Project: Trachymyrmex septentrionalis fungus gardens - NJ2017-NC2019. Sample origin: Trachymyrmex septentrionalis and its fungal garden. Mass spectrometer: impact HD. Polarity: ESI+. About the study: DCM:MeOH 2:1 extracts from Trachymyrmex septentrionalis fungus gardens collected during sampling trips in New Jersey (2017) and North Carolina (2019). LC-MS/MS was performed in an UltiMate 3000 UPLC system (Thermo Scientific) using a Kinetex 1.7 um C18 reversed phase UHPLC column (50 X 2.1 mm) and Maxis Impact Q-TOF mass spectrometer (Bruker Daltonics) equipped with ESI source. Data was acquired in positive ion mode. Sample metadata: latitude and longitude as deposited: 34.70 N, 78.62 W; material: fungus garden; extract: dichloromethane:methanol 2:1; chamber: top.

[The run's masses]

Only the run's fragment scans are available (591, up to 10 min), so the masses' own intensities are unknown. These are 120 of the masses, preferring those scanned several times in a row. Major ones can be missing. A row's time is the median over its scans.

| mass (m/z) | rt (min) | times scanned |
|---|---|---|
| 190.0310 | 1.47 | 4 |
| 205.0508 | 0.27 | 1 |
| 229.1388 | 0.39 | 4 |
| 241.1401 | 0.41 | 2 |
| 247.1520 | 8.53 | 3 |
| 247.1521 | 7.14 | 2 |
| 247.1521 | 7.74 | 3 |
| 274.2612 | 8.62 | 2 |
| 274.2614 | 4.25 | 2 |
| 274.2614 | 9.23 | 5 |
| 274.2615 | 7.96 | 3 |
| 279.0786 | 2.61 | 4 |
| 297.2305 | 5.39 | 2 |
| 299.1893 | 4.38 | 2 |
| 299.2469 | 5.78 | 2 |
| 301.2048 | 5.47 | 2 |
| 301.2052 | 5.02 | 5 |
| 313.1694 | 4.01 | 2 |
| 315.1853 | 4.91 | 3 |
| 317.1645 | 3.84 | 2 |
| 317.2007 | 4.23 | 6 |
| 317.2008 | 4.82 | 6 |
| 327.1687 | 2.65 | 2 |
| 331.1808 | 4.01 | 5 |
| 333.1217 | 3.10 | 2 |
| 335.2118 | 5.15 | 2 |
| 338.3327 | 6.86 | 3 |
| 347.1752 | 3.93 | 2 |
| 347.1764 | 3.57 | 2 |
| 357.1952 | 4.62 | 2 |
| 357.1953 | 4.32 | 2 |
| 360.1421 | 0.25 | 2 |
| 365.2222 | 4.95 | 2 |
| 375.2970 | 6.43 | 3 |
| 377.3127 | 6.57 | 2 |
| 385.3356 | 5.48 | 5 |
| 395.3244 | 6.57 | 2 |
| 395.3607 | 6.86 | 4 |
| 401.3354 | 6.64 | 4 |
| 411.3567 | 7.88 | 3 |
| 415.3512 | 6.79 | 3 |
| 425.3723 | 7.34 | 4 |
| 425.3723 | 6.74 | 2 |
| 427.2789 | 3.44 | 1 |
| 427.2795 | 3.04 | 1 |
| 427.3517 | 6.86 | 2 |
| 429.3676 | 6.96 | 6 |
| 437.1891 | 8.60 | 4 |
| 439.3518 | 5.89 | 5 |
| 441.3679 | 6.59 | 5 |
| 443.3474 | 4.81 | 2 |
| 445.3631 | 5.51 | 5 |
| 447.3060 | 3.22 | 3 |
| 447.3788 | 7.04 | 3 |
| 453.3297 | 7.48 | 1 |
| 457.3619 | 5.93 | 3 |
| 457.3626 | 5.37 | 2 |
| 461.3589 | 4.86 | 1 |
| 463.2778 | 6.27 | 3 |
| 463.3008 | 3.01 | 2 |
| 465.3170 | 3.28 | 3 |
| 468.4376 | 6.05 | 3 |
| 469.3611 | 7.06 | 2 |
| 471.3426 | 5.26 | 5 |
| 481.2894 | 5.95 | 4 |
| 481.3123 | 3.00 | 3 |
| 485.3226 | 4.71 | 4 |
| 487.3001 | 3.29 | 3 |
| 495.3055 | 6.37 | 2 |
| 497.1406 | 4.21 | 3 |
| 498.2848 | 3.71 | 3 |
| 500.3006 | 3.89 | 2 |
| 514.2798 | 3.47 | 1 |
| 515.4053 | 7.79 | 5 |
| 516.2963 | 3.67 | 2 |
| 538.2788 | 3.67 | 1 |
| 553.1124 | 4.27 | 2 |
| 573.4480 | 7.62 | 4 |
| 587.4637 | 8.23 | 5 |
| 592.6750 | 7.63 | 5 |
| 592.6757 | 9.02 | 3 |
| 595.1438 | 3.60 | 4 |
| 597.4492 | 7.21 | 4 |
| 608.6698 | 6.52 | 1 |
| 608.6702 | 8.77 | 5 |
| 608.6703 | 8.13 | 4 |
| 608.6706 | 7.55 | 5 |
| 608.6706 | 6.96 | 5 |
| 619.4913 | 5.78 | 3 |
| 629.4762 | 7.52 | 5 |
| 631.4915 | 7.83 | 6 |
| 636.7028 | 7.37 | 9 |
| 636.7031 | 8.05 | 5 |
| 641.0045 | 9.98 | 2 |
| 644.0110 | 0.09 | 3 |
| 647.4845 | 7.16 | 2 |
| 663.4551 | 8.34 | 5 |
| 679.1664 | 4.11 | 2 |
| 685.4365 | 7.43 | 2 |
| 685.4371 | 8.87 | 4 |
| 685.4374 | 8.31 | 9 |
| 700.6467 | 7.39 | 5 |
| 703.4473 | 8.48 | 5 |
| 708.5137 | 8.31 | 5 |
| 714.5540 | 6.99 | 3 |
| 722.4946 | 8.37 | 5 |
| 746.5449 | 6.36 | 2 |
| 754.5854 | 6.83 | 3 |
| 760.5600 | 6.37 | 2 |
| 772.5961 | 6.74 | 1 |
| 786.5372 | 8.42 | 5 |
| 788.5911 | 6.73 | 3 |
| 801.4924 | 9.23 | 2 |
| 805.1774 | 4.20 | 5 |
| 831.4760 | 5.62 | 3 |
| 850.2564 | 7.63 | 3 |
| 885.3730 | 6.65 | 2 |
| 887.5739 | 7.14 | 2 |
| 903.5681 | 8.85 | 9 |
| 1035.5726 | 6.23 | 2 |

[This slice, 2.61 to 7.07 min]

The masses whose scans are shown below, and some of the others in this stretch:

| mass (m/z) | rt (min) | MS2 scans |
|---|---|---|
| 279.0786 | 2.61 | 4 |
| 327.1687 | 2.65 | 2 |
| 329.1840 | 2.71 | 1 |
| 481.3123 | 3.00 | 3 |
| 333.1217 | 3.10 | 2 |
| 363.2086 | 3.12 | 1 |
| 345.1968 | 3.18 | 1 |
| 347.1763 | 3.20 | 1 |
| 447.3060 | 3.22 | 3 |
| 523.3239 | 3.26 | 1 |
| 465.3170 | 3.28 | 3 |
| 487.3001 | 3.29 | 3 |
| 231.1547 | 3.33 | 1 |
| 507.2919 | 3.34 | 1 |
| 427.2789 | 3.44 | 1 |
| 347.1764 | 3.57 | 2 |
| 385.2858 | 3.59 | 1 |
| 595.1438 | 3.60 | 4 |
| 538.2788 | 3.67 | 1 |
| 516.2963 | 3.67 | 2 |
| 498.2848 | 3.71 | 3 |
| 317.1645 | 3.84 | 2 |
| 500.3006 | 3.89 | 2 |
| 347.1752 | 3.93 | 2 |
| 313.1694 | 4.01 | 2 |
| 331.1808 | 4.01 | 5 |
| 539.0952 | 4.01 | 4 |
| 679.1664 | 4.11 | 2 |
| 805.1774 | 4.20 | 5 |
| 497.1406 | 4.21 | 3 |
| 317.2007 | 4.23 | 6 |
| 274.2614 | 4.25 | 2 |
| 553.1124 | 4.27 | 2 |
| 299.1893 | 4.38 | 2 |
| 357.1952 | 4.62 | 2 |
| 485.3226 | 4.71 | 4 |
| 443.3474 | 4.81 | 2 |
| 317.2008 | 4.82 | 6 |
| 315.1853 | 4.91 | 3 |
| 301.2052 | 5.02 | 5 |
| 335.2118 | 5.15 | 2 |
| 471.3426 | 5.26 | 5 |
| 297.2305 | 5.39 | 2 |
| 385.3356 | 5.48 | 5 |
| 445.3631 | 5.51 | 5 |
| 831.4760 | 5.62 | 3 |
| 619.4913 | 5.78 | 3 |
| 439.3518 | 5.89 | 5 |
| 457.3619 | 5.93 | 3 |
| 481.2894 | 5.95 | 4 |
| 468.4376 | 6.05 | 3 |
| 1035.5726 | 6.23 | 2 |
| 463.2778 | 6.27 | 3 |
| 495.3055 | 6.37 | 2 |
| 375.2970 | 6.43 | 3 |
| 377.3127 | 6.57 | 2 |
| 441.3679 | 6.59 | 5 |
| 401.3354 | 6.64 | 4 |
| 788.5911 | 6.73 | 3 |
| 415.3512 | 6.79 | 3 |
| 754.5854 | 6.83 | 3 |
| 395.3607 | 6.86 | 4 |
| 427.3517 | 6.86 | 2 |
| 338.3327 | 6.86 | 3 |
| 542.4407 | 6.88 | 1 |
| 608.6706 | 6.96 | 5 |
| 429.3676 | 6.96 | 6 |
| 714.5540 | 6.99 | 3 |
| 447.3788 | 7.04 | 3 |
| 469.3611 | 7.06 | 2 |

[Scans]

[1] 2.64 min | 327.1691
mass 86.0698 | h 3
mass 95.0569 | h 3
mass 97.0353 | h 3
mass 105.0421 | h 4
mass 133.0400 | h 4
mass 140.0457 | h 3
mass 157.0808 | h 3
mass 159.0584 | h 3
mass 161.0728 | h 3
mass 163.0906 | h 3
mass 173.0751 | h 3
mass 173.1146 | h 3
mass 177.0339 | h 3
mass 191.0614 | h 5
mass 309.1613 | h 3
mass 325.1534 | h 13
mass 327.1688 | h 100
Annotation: Ion formula probably C17H24N2NaO3+. This scan alone may not settle the call.

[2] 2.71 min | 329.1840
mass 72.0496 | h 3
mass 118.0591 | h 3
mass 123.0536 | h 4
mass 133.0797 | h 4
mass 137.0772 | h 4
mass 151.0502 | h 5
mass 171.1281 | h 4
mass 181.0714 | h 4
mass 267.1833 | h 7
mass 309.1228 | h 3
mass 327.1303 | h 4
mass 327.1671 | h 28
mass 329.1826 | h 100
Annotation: Likely formula C17H26N2O3 ([M+Na]+, ion C17H26N2NaO3+).

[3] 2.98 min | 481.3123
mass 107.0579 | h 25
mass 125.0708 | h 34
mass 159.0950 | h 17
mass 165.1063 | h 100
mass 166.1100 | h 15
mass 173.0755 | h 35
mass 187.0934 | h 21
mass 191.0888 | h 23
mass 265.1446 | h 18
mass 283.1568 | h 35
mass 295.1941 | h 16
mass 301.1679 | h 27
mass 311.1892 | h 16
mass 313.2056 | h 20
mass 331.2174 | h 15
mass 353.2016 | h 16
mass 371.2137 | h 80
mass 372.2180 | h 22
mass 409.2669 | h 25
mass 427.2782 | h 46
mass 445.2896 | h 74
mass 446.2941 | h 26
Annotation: Precursor loses 2 H2O to 445.2896. Fragments with one fitting formula: 125.0708 C6H9N2O+. No confident formula. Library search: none.

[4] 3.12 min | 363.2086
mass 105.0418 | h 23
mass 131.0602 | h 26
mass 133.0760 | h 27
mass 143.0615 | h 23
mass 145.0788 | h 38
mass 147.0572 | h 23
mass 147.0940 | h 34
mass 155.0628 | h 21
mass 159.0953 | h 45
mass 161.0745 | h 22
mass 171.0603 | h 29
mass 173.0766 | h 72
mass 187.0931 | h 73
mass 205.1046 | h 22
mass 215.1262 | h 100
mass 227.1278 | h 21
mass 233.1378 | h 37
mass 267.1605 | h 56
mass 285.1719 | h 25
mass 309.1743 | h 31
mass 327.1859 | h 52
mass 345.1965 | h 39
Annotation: Precursor loses H2O to 345.1965, 2 H2O to 327.1859. Fragments with one fitting formula: 133.0760 C8H9N2+, 131.0602 C8H7N2+. No confident formula. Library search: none.

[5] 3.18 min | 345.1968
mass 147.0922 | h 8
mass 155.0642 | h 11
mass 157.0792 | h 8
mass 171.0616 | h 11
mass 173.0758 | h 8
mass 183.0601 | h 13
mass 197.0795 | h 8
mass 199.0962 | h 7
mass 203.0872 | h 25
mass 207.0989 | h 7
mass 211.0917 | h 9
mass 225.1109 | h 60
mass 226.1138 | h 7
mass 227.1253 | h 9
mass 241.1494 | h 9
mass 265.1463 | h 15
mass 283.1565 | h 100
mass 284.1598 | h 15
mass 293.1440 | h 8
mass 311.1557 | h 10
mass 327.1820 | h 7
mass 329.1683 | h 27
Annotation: No confident formula. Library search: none.

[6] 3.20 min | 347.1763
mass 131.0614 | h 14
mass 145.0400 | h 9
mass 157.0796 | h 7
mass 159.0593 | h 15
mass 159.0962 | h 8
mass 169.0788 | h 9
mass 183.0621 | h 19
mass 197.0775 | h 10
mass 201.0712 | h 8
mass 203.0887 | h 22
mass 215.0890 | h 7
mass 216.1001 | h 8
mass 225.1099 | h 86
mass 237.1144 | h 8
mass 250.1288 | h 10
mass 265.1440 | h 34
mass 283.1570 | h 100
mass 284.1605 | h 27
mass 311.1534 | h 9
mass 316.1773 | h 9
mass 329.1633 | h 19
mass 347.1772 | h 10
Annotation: Ion formula probably C22H23N2O2+. This ion alone may not settle the call.

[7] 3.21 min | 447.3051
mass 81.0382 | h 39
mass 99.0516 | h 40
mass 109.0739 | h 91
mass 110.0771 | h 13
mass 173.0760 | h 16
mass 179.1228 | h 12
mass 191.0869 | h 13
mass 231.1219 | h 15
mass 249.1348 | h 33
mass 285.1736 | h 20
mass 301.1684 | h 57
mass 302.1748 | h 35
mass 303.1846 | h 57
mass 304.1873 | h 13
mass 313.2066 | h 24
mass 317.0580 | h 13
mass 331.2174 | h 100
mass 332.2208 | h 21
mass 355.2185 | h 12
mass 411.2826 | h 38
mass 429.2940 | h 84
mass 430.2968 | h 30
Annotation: Precursor loses H2O to 429.2940, 2 H2O to 411.2826. No confident formula. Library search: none.

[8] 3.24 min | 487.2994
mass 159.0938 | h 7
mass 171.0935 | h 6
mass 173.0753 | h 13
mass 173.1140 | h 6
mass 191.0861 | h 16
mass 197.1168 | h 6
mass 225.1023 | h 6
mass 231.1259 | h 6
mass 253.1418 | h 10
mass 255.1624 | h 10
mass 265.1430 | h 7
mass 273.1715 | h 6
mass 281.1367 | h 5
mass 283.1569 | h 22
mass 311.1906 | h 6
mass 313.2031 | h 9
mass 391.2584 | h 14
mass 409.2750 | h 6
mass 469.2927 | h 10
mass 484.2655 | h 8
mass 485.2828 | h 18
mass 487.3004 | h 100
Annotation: No confident formula. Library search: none.

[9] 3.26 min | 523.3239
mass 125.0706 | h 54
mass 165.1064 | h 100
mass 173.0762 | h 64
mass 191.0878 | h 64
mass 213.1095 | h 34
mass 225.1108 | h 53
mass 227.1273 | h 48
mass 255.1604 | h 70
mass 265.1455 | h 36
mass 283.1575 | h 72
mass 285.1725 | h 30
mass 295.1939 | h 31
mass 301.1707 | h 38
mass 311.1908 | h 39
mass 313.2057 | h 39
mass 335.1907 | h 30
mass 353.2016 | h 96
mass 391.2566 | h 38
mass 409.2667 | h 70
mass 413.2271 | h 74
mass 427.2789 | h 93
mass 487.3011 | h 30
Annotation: Precursor loses 2 H2O to 487.3011. Fragments with one fitting formula: 125.0706 C6H9N2O+. No confident formula. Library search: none.

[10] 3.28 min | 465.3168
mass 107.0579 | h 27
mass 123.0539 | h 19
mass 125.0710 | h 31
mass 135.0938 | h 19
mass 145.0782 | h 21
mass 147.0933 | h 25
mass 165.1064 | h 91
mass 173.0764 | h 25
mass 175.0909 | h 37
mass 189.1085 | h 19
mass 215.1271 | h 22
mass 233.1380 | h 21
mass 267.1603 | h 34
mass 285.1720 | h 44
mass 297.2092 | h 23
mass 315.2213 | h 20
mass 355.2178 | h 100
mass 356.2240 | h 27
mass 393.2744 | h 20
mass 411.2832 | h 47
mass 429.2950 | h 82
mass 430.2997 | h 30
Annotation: Precursor loses 2 H2O to 429.2950, 3 H2O to 411.2832. Fragments with one fitting formula: 125.0710 C6H9N2O+. No confident formula. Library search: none.

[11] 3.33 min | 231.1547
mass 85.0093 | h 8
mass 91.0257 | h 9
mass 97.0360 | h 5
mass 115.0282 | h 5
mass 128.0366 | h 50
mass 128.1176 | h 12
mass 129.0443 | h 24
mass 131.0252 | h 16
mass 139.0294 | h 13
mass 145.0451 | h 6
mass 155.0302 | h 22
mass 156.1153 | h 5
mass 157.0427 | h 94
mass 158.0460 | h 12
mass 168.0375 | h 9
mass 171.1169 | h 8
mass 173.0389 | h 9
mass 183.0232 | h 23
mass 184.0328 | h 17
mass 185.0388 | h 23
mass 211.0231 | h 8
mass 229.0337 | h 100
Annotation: No confident formula. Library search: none.

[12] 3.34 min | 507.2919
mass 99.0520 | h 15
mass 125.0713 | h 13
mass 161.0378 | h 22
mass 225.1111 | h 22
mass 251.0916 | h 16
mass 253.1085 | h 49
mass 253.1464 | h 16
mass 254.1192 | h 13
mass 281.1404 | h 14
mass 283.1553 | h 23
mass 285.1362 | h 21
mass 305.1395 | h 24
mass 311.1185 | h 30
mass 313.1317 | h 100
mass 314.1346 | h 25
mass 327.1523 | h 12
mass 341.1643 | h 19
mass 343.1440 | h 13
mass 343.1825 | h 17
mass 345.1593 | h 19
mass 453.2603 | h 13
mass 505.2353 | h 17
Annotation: Precursor loses 3 H2O to 453.2603. Fragments with one fitting formula: 125.0713 C6H9N2O+. No confident formula. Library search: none.

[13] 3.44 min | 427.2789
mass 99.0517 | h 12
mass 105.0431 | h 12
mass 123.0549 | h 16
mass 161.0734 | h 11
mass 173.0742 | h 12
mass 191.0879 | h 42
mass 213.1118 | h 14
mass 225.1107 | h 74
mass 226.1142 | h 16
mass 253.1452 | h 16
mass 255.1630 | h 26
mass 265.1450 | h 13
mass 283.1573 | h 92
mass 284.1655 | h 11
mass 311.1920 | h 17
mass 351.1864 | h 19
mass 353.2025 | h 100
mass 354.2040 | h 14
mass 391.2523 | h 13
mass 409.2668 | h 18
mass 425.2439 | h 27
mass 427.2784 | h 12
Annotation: Precursor loses H2O to 409.2668. Fragments with one fitting formula: 123.0549 C6H7N2O+. No confident formula. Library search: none.

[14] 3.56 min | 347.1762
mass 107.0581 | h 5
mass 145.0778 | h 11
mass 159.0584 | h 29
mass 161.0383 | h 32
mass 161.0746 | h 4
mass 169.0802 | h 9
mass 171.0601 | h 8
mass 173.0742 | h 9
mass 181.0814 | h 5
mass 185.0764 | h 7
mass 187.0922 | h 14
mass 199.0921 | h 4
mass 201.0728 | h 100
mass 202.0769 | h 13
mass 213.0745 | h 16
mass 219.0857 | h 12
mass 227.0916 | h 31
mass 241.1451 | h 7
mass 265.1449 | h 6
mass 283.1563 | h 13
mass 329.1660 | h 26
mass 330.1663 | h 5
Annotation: Ion formula probably C22H23N2O2+. This ion alone may not settle the call. Some main peaks are unassigned, so the spectrum may be mixed.

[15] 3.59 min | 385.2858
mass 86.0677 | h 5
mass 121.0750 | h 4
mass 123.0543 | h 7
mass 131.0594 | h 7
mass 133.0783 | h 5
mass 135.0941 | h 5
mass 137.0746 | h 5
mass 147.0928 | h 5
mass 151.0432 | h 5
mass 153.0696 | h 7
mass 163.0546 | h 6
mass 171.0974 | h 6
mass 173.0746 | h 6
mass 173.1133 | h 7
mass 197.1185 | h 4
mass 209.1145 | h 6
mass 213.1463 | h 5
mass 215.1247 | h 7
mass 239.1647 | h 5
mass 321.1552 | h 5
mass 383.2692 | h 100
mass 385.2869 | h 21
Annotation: Fragments with one fitting formula: 163.0546 C13H7+. Candidate ion formulas, none certain: C24H37N2O2+, score 0.13. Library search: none.

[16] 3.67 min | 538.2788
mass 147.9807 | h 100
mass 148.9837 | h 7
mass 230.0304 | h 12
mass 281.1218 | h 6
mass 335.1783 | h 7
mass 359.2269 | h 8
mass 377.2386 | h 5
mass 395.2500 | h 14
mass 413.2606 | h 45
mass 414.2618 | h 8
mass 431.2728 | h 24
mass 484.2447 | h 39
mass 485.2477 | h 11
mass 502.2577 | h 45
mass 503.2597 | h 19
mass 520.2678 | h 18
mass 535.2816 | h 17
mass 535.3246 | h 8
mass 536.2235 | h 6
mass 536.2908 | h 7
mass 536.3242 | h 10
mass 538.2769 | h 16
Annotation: Precursor loses H2O to 520.2678, 2 H2O to 502.2577. No confident formula. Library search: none.

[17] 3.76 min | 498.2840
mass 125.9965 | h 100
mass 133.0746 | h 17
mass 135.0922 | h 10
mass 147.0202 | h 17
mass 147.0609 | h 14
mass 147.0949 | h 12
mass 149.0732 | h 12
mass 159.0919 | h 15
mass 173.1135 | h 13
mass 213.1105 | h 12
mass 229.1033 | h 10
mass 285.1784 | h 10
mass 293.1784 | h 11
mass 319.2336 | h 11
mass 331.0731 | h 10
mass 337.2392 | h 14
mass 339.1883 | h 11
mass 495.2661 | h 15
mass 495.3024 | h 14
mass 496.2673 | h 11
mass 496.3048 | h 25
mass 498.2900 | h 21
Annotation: Fragments with one fitting formula: 159.0919 C10H11N2+, 135.0922 C8H11N2+. No confident formula. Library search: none.

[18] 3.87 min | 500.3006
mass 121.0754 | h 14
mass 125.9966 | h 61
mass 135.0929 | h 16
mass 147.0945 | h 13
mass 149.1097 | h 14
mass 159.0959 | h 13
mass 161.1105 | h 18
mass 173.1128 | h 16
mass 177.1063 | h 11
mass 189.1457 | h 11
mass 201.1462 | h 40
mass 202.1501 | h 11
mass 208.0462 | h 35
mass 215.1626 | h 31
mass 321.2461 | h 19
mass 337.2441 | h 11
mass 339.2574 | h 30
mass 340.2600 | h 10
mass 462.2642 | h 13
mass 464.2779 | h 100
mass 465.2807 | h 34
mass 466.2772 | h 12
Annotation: Precursor loses 2 H2O to 464.2779. No confident formula. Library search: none.

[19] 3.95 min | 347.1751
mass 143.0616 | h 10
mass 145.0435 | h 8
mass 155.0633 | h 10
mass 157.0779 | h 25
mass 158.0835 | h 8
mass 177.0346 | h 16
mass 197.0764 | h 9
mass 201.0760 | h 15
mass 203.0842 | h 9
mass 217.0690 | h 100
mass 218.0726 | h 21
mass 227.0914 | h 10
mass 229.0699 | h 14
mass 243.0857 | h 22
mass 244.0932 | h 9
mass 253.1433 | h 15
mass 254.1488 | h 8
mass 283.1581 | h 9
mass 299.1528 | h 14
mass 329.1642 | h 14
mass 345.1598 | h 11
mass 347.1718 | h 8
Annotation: Precursor loses H2O to 329.1642. No confident formula. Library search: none.

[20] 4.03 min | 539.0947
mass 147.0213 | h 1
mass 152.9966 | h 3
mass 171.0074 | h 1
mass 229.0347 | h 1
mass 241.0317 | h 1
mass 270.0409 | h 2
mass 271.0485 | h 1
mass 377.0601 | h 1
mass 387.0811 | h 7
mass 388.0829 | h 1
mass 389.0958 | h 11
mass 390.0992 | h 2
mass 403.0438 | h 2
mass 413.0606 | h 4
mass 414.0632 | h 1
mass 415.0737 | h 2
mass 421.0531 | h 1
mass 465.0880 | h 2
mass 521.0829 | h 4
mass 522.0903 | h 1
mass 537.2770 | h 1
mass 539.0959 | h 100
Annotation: Level 4: C15H16F2N8O12 | [M+H]+.
Assigned peaks:
- m/z 539.0959 C15H17F2N8O12+ precursor
- m/z 521.0829 C15H15F2N8O11+ loss of H2O
- m/z 465.0880 C13H16FN7O11+•

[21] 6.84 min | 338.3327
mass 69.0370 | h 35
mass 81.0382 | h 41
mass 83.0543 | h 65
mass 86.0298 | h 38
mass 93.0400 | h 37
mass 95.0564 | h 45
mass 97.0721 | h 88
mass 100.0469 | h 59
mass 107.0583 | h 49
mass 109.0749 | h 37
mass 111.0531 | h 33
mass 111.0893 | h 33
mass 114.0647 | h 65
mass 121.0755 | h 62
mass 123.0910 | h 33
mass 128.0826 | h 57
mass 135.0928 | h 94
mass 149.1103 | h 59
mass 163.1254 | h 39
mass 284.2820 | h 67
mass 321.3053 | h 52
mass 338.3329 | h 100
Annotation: Precursor loses NH3 to 321.3053. Fragments with one fitting formula: 121.0755 C7H9N2+. No confident formula. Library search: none.

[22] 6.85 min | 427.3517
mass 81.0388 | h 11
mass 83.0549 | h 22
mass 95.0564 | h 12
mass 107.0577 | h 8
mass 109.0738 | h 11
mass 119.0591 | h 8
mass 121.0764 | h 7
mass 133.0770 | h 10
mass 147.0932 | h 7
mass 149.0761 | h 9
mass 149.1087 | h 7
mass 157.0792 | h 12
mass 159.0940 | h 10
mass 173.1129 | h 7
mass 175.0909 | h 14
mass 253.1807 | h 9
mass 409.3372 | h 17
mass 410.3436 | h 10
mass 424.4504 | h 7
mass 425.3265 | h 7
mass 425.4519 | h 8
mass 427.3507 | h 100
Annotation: Fragments with one fitting formula: 121.0764 C7H9N2+. No confident formula. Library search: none.

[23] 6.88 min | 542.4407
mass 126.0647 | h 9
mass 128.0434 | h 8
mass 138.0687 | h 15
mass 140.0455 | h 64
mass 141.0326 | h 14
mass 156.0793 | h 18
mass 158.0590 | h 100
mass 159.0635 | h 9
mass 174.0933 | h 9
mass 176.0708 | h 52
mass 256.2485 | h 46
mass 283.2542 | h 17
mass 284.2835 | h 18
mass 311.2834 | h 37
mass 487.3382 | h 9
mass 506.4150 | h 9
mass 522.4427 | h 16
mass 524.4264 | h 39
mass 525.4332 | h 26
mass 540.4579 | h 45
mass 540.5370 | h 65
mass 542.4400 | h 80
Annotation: Fragments with one fitting formula: 140.0455 C5H6N3O2+. No confident formula. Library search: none.

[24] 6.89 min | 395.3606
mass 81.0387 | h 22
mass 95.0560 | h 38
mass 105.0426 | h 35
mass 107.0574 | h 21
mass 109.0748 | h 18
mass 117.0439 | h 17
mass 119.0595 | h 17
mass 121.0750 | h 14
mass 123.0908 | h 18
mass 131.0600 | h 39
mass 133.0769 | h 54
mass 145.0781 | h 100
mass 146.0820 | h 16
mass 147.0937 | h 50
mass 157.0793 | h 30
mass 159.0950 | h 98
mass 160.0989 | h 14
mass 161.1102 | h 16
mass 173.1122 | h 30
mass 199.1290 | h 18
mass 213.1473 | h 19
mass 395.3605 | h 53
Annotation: Fragments with one fitting formula: 131.0600 C8H7N2+. No confident formula. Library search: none.

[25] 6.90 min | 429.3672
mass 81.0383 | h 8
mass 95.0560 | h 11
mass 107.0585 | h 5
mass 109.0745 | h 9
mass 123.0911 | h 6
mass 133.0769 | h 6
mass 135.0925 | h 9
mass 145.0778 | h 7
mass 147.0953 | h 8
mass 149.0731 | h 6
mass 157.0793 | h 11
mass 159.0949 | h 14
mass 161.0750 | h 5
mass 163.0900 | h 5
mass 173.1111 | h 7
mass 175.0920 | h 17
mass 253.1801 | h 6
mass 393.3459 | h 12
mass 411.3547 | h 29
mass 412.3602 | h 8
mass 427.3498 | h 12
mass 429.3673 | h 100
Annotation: Precursor loses H2O to 411.3547, 2 H2O to 393.3459. No confident formula. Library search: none.

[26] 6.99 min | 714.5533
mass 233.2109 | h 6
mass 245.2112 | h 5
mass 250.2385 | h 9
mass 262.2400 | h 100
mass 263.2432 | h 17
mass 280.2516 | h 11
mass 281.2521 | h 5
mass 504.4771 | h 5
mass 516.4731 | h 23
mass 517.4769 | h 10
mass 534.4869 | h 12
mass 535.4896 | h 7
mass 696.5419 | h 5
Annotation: Ion formula probably C40H76NO9+.

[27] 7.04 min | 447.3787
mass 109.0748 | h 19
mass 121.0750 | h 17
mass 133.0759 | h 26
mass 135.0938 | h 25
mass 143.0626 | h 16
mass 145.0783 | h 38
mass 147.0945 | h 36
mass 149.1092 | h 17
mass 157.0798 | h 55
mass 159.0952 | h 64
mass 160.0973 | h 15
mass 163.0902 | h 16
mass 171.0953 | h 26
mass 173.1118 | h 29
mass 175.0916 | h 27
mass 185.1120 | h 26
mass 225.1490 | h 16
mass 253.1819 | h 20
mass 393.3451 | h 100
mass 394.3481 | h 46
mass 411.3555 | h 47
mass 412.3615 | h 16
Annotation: Precursor loses 2 H2O to 411.3555, 3 H2O to 393.3451. Fragments with one fitting formula: 133.0759 C8H9N2+. No confident formula. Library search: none.

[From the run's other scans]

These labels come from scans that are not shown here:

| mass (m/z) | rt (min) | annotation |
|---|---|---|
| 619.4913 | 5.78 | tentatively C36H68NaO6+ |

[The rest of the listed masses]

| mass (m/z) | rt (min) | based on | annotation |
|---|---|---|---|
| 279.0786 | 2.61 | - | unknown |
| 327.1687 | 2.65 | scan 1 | tentatively C17H24N2NaO3+ |
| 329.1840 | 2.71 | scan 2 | probably C17H26N2O3 [M+Na]+ |
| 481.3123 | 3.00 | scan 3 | unknown |
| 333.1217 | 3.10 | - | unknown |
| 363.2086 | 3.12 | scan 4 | unknown |
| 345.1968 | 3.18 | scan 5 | unknown |
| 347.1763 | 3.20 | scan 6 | tentatively C22H23N2O2+ |
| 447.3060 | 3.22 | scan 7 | unknown |
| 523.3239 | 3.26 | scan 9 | unknown |
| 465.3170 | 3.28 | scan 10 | unknown |
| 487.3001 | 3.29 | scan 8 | unknown |
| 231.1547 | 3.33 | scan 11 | unknown |
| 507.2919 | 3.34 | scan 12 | unknown |
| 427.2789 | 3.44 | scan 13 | unknown |
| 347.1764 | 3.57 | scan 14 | tentatively C22H23N2O2+ (the spectrum may be mixed) |
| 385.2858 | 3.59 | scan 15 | unknown |
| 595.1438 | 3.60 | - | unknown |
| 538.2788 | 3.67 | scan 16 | unknown |
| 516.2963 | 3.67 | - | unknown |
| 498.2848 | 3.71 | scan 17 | unknown |
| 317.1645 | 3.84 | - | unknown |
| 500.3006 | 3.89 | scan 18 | unknown |
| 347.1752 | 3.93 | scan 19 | unknown |
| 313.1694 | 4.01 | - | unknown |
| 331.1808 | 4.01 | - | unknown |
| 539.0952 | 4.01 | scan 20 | probably C15H16F2N8O12 [M+H]+ |
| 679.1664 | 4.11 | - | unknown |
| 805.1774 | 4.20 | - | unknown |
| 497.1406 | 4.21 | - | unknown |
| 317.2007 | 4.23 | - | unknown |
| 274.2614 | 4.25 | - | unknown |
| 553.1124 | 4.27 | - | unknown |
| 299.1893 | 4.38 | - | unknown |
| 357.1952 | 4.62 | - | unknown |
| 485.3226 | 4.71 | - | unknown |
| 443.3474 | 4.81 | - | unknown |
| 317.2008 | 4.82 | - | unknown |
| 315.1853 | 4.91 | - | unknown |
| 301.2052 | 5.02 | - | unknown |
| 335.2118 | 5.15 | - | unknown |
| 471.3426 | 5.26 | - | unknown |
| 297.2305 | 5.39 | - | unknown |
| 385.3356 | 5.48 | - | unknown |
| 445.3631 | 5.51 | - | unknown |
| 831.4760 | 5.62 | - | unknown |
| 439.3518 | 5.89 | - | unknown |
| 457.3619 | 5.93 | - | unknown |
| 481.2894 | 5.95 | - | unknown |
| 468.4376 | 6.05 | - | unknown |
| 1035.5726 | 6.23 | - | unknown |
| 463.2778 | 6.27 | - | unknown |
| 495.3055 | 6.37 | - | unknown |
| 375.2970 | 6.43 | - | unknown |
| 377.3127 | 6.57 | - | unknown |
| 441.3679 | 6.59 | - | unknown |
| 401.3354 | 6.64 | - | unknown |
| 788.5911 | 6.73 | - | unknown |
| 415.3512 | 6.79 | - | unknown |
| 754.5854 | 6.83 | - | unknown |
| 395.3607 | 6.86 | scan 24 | unknown |
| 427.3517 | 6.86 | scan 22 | unknown |
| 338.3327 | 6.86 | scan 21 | unknown |
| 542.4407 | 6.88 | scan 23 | unknown |
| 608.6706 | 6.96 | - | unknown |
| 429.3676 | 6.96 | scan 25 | unknown |
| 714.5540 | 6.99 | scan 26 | tentatively C40H76NO9+ |
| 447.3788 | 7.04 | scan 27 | unknown |
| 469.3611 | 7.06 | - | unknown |